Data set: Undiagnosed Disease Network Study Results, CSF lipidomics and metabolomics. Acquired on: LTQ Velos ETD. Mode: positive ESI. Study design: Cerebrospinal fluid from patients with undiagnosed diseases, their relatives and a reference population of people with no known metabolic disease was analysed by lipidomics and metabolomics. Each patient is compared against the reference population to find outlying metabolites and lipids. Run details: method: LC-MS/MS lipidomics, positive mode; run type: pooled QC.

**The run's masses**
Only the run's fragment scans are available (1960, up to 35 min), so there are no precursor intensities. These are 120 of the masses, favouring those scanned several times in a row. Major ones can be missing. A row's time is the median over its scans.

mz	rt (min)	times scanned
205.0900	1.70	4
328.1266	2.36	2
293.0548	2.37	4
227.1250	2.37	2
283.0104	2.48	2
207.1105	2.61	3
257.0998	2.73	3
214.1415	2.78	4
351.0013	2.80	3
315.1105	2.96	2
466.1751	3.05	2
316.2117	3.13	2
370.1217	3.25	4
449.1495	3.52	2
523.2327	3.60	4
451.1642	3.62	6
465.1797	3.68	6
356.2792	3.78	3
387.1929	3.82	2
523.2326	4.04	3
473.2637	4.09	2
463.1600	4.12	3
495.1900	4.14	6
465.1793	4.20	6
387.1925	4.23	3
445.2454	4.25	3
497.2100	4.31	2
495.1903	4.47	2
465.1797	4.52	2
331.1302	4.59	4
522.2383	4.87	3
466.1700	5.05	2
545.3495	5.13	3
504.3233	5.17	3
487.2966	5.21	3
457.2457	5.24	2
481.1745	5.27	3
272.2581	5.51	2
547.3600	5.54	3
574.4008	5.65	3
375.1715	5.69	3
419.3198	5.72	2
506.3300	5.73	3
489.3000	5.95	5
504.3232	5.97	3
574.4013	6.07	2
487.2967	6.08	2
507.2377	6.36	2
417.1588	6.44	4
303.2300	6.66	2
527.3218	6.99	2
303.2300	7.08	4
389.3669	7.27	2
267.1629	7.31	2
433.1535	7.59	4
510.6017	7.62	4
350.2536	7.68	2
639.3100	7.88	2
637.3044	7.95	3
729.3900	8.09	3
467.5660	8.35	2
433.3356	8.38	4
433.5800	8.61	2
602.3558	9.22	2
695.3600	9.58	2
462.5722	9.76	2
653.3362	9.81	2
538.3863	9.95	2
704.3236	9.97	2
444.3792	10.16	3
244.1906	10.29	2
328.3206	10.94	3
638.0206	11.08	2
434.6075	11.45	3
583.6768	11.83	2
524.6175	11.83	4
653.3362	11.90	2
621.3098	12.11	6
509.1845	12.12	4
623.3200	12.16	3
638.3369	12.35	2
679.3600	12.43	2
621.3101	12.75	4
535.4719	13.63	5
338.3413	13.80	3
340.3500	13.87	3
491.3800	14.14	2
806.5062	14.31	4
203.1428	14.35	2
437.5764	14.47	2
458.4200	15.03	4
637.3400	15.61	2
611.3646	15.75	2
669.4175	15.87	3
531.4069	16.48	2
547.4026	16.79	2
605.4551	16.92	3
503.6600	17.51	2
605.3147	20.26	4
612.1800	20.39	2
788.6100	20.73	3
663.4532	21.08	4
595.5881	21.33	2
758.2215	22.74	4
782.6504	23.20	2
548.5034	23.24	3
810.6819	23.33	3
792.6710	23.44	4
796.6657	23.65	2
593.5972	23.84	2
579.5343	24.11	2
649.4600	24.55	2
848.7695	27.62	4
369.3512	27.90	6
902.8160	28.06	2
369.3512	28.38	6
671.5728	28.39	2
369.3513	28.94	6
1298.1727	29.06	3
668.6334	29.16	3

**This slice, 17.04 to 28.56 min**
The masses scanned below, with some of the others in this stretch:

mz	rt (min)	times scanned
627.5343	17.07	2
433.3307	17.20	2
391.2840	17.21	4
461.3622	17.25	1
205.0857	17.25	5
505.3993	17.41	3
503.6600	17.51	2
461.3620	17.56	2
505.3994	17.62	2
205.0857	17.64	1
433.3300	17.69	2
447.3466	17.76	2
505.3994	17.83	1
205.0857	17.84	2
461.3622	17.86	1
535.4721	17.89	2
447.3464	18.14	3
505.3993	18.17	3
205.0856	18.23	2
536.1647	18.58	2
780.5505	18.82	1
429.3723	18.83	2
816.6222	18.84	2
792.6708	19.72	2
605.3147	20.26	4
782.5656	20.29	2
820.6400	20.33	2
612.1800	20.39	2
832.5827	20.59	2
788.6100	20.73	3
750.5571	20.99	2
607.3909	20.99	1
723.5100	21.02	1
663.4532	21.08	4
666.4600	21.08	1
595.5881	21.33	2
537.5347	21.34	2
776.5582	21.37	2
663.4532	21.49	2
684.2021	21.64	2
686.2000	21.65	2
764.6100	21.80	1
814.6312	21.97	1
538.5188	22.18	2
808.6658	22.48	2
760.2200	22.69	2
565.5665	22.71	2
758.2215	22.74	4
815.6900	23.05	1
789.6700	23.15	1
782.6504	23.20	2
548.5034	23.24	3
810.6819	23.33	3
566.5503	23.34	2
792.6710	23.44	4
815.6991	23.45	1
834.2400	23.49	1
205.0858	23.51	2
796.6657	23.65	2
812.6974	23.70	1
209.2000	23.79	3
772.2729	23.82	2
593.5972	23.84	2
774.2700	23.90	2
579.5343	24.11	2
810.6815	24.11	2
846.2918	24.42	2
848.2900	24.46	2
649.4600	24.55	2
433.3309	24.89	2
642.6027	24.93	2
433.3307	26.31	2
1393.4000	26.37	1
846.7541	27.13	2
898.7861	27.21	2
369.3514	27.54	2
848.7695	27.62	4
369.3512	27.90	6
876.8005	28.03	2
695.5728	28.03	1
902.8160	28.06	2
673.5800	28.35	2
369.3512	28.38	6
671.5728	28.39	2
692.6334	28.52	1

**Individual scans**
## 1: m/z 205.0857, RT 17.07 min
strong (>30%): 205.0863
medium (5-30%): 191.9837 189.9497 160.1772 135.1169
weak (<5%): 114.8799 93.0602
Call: Tentative composition C12H13O3+. A better scan would help confirm this.

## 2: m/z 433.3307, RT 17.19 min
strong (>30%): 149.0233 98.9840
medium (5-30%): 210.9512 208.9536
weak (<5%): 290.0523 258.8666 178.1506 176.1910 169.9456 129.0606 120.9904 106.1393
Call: Tentative composition C27H45O4+. (p = 0.58).
Structure candidates for C27H44O4 [M+H]+, most likely first: 2-O-decyl 1-O-nonyl benzene-1,2-dicarboxylate, CCCCCCCCCCOC(=O)c1ccccc1C(=O)OCCCCCCCCC 0.16; not listed 0.84
Peaks: m/z 149.0233 C8H5O3+

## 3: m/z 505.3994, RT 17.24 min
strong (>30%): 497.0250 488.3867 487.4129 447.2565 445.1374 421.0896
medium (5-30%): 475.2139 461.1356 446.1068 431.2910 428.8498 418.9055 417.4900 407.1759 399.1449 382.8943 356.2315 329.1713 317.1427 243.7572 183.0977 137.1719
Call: Tentative composition C30H53N2O4+. A better scan would help confirm this. Much of the strong signal is not assigned to this ion.

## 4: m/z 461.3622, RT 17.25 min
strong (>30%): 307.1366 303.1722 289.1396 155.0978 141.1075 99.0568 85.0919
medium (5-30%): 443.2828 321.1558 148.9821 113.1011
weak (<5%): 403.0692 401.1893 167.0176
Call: Tentative composition C29H49O4+. A better scan would help confirm this. Much of the strong signal is not assigned to this ion.

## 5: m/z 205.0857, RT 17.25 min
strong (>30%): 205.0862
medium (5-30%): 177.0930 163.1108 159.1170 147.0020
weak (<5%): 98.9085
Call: Tentative composition C12H13O3+. A better scan would help confirm this.

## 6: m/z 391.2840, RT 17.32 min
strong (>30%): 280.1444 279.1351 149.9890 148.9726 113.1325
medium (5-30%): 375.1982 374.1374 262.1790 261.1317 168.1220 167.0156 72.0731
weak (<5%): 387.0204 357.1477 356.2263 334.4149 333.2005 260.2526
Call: Tentative composition C24H39O4+. Much of the strong signal is not assigned to this ion.

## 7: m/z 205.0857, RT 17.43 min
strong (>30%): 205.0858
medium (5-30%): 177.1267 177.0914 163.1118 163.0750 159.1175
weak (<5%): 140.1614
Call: Tentative composition C12H13O3+. A better scan would help confirm this.

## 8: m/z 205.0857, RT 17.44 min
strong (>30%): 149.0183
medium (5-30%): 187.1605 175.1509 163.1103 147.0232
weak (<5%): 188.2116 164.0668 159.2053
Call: Ion formula C12H13O3+; adduct and structure open. A better scan would help confirm this. Much of the strong signal is not assigned to this ion.

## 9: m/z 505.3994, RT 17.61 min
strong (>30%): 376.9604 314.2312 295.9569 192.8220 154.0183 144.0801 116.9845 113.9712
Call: Tentative composition C30H53N2O4+. A better scan would help confirm this.

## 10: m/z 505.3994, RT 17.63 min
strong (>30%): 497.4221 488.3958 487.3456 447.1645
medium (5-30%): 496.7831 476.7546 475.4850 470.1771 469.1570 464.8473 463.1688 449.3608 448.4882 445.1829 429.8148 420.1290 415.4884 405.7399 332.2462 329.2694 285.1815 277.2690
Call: Tentative composition C30H53N2O4+. A better scan would help confirm this.

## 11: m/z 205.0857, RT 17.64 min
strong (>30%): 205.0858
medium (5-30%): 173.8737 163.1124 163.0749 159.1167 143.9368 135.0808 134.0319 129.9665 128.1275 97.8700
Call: Tentative composition C12H13O3+.

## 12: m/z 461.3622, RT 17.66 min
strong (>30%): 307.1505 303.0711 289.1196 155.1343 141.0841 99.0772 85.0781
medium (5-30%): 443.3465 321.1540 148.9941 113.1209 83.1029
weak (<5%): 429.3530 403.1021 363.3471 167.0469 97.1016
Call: Ion formula C29H49O4+; adduct and structure open. A better scan would help confirm this. Much of the strong signal is not assigned to this ion.

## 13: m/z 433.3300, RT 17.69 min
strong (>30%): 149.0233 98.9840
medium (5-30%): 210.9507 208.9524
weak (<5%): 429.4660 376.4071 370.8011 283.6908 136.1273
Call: Tentative composition C27H45O4+. (p = 0.58).
Structure candidates for C27H44O4 [M+H]+, most likely first: 2-O-decyl 1-O-nonyl benzene-1,2-dicarboxylate, CCCCCCCCCCOC(=O)c1ccccc1C(=O)OCCCCCCCCC 0.16; not listed 0.84
Peaks: m/z 149.0233 C8H5O3+

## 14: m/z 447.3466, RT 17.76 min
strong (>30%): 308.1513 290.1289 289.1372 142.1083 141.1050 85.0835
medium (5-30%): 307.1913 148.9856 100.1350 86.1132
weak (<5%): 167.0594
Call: Tentative composition C28H47O4+. Much of the strong signal is not assigned to this ion.

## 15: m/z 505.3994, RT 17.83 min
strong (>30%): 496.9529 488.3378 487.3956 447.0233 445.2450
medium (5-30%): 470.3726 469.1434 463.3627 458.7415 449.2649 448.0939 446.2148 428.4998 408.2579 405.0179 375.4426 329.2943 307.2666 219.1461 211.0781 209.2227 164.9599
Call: Tentative composition C30H53N2O4+. A better scan would help confirm this. Much of the strong signal is not assigned to this ion.

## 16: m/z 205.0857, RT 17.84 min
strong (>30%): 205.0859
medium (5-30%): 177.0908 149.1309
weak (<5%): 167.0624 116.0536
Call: Tentative composition C12H13O3+.

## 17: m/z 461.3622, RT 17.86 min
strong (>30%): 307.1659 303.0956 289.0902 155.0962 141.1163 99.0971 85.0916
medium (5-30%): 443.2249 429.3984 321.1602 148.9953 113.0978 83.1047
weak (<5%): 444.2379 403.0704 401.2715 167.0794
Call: Ion formula C29H49O4+; adduct and structure open. A better scan would help confirm this. Much of the strong signal is not assigned to this ion.

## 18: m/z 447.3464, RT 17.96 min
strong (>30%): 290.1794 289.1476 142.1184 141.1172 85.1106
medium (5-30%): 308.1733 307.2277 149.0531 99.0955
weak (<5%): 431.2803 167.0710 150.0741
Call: Tentative composition C28H47O4+. Much of the strong signal is not assigned to this ion.

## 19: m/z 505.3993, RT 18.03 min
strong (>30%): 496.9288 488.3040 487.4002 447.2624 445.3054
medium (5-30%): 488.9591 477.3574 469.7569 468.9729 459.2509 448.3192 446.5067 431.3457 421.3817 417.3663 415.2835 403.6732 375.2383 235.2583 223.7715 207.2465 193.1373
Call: Tentative composition C30H53N2O4+. A better scan would help confirm this. Much of the strong signal is not assigned to this ion.

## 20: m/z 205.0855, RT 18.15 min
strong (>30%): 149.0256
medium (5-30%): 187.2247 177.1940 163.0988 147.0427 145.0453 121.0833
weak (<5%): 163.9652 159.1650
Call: Tentative composition C12H13O3+. A better scan would help confirm this. Much of the strong signal is not assigned to this ion.

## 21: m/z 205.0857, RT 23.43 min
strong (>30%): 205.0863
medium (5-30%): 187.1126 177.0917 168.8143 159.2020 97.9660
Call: Tentative composition C12H13O3+. A better scan would help confirm this.

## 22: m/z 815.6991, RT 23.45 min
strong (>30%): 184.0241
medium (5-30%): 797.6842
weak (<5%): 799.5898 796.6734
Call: Tentative composition C47H96N2O6P+.

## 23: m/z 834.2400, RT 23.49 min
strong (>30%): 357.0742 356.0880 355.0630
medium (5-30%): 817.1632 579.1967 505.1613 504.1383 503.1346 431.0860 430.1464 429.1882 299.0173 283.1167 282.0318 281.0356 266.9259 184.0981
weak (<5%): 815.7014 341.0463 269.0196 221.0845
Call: Reads as siloxane background ion. A better scan would help confirm this. (p = 0.93)

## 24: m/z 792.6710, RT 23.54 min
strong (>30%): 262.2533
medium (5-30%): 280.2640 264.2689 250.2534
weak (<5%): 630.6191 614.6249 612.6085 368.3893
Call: A weak lead: HexCer 42:2;O2, C48H91NO8, [M+H-H2O]+. (p = 0.61).
Peaks: m/z 250.2534 C17H32N+; m/z 262.2533 C18H32N+; m/z 264.2689 C18H34N+; m/z 280.2640 C18H34NO+; m/z 614.6249 C42H80NO+; m/z 630.6191 C42H80NO2+

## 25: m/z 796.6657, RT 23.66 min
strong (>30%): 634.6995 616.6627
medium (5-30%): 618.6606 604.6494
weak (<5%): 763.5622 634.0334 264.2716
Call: Ion formula C47H90NO8+; adduct and structure open. A better scan would help confirm this.

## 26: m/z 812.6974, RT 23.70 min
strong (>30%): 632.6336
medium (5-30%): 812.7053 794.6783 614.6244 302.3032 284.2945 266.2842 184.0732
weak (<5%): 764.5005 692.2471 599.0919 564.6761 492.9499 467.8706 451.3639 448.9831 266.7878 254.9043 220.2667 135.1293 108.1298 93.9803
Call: Neutral losses: C6H12O6 to 632.6336. No confident formula. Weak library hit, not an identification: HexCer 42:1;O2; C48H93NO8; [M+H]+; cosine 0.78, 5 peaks.

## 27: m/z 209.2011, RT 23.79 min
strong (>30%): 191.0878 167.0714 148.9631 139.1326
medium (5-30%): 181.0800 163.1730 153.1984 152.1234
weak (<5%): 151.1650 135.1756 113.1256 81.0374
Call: Tentative composition C13H25N2+. A better scan would help confirm this. Much of the strong signal is not assigned to this ion.

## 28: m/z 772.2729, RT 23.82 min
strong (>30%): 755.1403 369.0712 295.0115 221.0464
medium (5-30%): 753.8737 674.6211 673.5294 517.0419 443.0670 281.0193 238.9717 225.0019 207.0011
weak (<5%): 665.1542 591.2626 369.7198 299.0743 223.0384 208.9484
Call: Reads as siloxane background ion. A better scan would help confirm this. (p = 0.93)

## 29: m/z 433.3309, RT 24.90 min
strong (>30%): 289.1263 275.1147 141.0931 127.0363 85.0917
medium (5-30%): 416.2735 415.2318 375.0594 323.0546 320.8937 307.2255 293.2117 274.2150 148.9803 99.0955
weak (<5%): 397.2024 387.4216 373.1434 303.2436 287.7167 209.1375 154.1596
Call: Tentative composition C27H45O4+. Much of the strong signal is not assigned to this ion.

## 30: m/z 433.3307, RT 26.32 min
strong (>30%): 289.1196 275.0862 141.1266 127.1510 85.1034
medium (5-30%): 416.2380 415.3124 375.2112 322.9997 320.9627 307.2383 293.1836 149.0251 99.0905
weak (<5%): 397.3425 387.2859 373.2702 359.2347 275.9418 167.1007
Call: Tentative composition C27H45O4+. Much of the strong signal is not assigned to this ion.

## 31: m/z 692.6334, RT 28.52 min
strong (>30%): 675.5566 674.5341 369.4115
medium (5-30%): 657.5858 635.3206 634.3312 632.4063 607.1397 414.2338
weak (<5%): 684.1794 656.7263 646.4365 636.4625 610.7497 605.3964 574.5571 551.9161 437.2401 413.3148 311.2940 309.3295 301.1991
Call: Tentative composition C47H82NO2+.

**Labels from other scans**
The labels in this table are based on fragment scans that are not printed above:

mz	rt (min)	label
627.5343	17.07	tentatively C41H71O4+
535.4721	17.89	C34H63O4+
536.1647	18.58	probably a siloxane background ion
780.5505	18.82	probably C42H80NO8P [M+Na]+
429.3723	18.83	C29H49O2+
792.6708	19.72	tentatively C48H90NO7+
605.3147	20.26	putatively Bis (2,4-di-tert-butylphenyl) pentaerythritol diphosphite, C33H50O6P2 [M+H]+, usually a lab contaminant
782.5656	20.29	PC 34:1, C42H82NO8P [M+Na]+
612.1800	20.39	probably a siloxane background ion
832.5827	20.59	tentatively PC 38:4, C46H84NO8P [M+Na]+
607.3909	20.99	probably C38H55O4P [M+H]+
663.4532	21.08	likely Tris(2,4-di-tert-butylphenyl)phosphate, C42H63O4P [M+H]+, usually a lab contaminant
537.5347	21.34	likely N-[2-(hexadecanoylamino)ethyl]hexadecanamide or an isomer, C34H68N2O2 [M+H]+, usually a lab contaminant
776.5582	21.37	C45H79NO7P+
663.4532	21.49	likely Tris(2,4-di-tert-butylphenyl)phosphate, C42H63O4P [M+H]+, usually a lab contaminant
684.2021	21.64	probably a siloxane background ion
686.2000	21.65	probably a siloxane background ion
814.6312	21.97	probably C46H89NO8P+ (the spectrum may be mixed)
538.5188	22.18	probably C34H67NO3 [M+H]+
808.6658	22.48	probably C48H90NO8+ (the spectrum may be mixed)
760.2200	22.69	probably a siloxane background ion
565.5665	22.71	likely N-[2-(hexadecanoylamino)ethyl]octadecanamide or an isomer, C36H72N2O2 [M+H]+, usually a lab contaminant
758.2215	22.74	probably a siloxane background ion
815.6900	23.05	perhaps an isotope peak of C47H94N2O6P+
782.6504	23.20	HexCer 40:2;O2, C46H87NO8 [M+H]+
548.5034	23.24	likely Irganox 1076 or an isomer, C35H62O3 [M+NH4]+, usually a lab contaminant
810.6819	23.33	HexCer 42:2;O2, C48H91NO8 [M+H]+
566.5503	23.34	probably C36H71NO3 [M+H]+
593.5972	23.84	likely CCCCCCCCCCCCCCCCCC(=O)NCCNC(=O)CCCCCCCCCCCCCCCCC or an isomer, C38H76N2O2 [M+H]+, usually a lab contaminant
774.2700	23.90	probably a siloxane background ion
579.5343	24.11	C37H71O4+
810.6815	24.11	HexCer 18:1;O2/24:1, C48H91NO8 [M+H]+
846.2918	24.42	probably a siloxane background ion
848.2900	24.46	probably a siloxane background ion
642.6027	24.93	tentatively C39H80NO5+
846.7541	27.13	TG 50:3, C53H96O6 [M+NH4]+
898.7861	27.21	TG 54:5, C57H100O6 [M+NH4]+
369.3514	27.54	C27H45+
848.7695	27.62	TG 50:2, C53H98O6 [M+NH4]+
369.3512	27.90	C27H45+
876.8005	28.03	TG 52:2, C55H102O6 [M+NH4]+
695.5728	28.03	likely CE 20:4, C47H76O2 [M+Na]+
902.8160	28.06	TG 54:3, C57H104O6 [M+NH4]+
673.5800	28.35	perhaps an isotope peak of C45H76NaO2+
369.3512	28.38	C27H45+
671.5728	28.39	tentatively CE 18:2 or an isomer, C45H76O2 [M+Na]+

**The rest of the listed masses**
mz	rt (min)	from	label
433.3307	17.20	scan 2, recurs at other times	tentatively C27H45O4+ (perhaps background, or a peak's tail)
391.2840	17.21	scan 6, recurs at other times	tentatively C24H39O4+ (the spectrum may be mixed) (perhaps background, or a peak's tail)
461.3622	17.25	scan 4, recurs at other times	tentatively C29H49O4+ (the spectrum may be mixed) (perhaps background, or a peak's tail)
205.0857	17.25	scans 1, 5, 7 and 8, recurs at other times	tentatively C12H13O3+ (perhaps background, or a peak's tail)
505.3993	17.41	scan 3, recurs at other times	tentatively C30H53N2O4+ (the spectrum may be mixed) (perhaps background, or a peak's tail)
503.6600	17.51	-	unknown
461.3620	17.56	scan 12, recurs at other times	probably C29H49O4+ (the spectrum may be mixed) (perhaps background, or a peak's tail)
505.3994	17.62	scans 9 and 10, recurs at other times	tentatively C30H53N2O4+ (perhaps background, or a peak's tail)
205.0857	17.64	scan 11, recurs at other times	tentatively C12H13O3+ (perhaps background, or a peak's tail)
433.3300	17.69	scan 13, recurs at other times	tentatively C27H45O4+ (perhaps background, or a peak's tail)
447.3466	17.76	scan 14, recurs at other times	tentatively C28H47O4+ (the spectrum may be mixed) (perhaps background, or a peak's tail)
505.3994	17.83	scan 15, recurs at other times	tentatively C30H53N2O4+ (the spectrum may be mixed) (perhaps background, or a peak's tail)
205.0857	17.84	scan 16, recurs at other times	tentatively C12H13O3+ (perhaps background, or a peak's tail)
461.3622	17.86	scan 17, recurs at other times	probably C29H49O4+ (the spectrum may be mixed) (perhaps background, or a peak's tail)
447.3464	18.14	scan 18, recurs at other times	tentatively C28H47O4+ (the spectrum may be mixed) (perhaps background, or a peak's tail)
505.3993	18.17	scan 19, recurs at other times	tentatively C30H53N2O4+ (the spectrum may be mixed) (perhaps background, or a peak's tail)
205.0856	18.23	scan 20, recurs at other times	tentatively C12H13O3+ (the spectrum may be mixed) (perhaps background, or a peak's tail)
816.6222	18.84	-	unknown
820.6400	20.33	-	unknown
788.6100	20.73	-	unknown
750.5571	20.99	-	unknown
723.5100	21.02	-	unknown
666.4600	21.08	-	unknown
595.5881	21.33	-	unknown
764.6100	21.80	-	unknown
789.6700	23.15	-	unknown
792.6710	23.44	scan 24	tentatively HexCer 42:2;O2, C48H91NO8 [M+H-H2O]+
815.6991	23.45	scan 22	tentatively C47H96N2O6P+
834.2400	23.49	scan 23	probably a siloxane background ion
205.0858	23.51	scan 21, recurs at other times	tentatively C12H13O3+ (perhaps background, or a peak's tail)
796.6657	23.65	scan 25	probably C47H90NO8+
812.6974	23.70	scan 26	unknown
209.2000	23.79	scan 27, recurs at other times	tentatively C13H25N2+ (the spectrum may be mixed) (perhaps background, or a peak's tail)
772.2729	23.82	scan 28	probably a siloxane background ion
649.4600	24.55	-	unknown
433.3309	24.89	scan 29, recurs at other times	tentatively C27H45O4+ (the spectrum may be mixed) (perhaps background, or a peak's tail)
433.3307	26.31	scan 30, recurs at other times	tentatively C27H45O4+ (the spectrum may be mixed) (perhaps background, or a peak's tail)
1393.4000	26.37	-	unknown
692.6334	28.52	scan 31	tentatively C47H82NO2+